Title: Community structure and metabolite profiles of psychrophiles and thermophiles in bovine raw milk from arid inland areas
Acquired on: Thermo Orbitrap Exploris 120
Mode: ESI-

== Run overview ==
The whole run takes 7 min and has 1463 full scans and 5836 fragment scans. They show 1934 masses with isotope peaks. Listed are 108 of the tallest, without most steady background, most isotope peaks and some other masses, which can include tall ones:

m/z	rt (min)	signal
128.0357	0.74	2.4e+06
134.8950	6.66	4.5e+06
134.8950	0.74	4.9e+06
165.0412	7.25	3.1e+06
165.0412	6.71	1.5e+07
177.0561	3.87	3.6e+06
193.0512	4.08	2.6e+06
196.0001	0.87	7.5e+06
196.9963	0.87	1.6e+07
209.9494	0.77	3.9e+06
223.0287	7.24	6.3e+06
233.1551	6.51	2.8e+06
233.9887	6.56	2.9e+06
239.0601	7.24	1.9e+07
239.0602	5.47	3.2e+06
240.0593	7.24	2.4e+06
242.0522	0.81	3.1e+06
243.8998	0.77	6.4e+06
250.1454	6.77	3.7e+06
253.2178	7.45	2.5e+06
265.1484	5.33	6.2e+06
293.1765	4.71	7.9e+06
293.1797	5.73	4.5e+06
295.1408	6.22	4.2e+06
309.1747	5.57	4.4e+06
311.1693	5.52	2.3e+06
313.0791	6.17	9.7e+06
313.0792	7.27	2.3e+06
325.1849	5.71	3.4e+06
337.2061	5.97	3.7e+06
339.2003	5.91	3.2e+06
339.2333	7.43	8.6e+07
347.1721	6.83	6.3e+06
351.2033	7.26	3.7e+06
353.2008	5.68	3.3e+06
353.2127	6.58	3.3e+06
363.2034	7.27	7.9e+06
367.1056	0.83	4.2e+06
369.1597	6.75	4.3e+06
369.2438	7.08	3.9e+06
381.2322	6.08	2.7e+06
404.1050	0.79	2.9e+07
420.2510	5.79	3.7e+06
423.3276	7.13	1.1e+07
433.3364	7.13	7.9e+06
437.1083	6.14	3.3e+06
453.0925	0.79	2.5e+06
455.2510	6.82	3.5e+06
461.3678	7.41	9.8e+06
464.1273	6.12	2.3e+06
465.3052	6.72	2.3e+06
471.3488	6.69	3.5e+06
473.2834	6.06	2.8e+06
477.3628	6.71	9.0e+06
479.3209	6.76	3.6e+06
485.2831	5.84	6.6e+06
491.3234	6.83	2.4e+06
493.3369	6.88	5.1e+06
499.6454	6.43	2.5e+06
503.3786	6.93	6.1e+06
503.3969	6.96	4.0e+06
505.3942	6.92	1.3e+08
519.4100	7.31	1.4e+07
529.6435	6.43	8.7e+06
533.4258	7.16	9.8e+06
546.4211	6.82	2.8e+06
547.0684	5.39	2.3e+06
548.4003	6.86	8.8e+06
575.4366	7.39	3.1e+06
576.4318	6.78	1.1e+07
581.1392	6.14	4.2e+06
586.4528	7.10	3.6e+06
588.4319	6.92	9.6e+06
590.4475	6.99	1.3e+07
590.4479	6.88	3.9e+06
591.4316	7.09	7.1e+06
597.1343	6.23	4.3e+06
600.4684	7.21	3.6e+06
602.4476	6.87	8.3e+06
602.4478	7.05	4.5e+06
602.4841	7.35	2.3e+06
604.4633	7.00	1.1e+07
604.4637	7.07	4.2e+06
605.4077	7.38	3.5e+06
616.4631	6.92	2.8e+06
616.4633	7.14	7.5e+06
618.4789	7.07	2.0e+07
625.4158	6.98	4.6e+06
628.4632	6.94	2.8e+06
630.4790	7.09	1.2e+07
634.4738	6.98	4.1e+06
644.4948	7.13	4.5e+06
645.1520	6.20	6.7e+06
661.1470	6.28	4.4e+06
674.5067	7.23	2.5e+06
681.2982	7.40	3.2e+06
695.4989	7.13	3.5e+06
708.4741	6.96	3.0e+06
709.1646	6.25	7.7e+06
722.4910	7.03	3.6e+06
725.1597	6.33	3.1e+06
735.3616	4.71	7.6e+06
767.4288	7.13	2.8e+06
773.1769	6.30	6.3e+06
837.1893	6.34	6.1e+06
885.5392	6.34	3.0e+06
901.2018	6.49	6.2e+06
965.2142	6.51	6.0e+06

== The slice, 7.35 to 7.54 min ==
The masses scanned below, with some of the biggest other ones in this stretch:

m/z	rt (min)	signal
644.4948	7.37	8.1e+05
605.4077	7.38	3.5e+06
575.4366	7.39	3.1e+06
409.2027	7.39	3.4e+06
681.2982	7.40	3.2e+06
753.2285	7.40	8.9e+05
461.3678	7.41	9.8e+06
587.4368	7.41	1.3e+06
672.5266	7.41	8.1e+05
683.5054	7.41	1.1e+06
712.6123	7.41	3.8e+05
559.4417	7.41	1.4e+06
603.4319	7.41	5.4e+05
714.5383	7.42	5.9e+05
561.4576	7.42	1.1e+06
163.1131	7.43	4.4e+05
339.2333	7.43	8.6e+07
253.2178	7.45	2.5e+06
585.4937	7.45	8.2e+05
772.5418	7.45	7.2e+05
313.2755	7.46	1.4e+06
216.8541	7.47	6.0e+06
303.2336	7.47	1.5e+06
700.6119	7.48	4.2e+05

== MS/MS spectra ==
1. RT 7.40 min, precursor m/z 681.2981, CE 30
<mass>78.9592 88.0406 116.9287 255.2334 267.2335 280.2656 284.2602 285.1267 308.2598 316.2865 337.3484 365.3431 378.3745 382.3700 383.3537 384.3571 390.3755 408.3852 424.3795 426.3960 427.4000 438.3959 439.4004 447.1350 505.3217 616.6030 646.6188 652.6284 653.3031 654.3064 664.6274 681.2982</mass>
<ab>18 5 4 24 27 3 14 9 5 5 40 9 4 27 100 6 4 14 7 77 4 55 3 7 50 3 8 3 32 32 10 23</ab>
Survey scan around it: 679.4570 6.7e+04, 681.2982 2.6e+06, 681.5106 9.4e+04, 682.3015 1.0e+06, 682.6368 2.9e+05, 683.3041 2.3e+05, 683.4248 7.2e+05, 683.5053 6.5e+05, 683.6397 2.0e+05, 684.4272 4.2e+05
Neutral losses: CO to 653.3031.

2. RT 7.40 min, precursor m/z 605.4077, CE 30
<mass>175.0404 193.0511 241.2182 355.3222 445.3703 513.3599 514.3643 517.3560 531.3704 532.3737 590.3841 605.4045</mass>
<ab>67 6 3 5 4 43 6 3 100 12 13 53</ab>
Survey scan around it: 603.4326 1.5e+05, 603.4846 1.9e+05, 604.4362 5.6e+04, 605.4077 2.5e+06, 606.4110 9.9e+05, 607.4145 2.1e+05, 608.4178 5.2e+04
The ion is C35H57O8-. Class: Cinnamic acids and derivatives.
Peaks:
- 175.0404 C10H7O3-
- 193.0511 C10H9O4-
- 355.3222 C22H43O3-
- 445.3703 C29H49O3-
- 513.3599 C32H49O5- loss of C3H8O3
- 531.3704 C32H51O6- loss of C3H6O2
- 590.3841 C34H54O8-•
- 605.4045 C35H57O8- (precursor)

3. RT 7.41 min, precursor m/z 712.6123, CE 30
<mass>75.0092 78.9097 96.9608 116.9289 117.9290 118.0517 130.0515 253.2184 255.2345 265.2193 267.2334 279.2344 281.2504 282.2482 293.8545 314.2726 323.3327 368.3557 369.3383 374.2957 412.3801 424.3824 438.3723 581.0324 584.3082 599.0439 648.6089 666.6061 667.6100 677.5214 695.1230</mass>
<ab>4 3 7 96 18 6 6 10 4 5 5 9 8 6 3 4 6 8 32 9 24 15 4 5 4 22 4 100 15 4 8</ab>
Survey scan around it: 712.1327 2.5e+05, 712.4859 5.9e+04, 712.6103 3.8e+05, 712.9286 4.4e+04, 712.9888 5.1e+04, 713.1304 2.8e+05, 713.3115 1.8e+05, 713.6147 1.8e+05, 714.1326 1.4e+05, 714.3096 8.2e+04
The ion is C42H82NO7-. Class: Sphingolipids.
Peaks:
- 75.0092 C2H3O3-
- 118.0517 C4H8NO3-
- 130.0515 C5H8NO3-
- 253.2184 C16H29O2-
- 267.2334 C17H31O2-
- 279.2344 C18H31O2-
- 281.2504 C18H33O2-
- 323.3327 C22H43O-
- 368.3557 C23H46NO2-
- 369.3383 C23H45O3-
- 412.3801 C25H50NO3-
- 424.3824 C26H50NO3-
- 666.6061 C41H80NO5- loss of CH2O2

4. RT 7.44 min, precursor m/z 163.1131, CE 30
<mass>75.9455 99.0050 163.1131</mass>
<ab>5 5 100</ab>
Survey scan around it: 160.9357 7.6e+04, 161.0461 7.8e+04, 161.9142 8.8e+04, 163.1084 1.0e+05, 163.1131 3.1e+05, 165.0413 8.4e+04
The ion is C11H15O-. May be an in-source fragment.

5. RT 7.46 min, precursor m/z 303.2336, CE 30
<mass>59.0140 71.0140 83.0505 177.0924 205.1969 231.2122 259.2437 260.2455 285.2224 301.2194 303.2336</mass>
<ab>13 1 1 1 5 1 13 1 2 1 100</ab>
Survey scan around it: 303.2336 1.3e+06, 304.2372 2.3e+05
FA 20:4, C20H32O2, [M-H]- (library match). The chain is known only by its carbons and double bonds. Class: fatty acid.
Peaks:
- 59.0140 C2H3O2-
- 71.0140 C3H3O2-
- 83.0505 C5H7O-
- 177.0924 C11H13O2-
- 205.1969 C15H25- loss of C5H6O2
- 231.2122 C17H27- loss of C3H4O2
- 259.2437 C19H31- loss of CO2
- 285.2224 C20H29O- loss of H2O
- 303.2336 C20H31O2- (precursor)

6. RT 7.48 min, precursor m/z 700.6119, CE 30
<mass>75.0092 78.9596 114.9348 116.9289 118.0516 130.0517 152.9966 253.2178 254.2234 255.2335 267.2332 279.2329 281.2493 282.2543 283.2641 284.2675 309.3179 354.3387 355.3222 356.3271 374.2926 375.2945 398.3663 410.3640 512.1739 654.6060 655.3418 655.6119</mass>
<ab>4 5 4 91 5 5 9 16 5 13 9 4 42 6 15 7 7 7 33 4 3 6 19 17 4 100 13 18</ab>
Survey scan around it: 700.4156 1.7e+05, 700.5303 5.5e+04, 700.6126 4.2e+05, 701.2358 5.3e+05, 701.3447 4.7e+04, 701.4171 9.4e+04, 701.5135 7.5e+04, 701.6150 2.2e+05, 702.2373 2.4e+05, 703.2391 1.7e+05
The ion is C41H82NO7-. Class: Sphingolipids.
Peaks:
- 118.0516 C4H8NO3-
- 130.0517 C5H8NO3-
- 253.2178 C16H29O2-
- 255.2335 C16H31O2-
- 267.2332 C17H31O2-
- 281.2493 C18H33O2-
- 283.2641 C18H35O2-
- 309.3179 C21H41O-
- 354.3387 C22H44NO2-
- 355.3222 C22H43O3-
- 398.3663 C24H48NO3-
- 410.3640 C25H48NO3-
- 654.6060 C40H80NO5- loss of CH2O2

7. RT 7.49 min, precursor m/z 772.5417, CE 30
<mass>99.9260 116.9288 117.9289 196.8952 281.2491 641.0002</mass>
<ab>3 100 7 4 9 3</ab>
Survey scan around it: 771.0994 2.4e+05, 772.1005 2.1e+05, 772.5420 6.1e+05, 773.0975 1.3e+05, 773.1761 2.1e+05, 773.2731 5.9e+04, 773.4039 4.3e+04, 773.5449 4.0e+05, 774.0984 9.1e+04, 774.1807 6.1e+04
Best ion formula, uncertain: C42H76NO11-. The selected precursor is its M+2 isotope peak.

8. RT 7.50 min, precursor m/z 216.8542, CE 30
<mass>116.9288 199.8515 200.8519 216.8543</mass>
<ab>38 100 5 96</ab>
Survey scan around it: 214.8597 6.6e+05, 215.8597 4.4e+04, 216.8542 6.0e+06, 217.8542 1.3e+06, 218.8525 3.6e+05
Reads as inorganic or metal-containing ion.

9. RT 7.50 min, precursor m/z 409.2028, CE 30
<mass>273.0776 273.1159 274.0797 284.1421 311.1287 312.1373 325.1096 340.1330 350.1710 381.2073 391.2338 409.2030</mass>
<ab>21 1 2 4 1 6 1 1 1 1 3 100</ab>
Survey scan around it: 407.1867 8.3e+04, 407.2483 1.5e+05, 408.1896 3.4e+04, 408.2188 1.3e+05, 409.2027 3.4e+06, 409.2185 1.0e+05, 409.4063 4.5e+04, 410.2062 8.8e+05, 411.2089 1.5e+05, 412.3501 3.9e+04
Ion C25H29O5-, likely [M-H]- of C25H30O5; structure open.
Peaks:
- 273.0776 C15H13O5-
- 284.1421 C18H20O3-•
- 311.1287 C19H19O4- loss of C6H10O
- 312.1373 C19H20O4-•
- 381.2073 C24H29O4- loss of CO
- 409.2030 C25H29O5- (precursor)
Structure candidates for C25H30O5 [M-H]-, most likely first:
- CC(C)=CCC1C(C)=CCC2(C)C(=O)c3c(c(C=O)c(O)c(O)c3C(C)C)C(=O)C12: 15%
- Heliocide H4, CC(C)=CCC1C(C)=CCC2C(=O)c3c(C=O)c(O)c(O)c(C(C)C)c3C(=O)C21C: 9%
- CC(C)=CCCC1=CCC2(C)C(=O)c3c(c(C=O)c(O)c(O)c3C(C)C)C(=O)C2C1: 9%
- CC(C)=CCCC1=CCC2C(=O)c3c(C=O)c(O)c(O)c(C(C)C)c3C(=O)C2(C)C1: 9%
- none of these: 58%

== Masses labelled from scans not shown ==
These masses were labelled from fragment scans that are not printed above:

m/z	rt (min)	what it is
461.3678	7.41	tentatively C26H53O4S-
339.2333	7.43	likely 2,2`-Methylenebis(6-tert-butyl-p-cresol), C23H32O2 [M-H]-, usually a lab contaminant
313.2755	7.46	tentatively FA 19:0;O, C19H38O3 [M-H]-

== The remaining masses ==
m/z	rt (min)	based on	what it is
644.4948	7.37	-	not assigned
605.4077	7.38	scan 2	C35H57O8-
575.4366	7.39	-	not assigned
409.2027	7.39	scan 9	probably C25H30O5 [M-H]-
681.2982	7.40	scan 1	not assigned
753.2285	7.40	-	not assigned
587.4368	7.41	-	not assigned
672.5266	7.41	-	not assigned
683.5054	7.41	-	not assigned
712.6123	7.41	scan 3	C42H82NO7-
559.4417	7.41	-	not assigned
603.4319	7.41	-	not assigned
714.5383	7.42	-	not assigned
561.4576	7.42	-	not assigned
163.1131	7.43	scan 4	probably C11H15O-
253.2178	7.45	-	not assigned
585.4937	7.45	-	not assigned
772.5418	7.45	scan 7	perhaps an isotope peak of C42H76NO11-
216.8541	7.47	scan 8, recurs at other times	probably an inorganic or metal-containing ion (perhaps background, or a peak's tail)
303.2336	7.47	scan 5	putatively FA 20:4, C20H32O2 [M-H]-
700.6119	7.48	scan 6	C41H82NO7-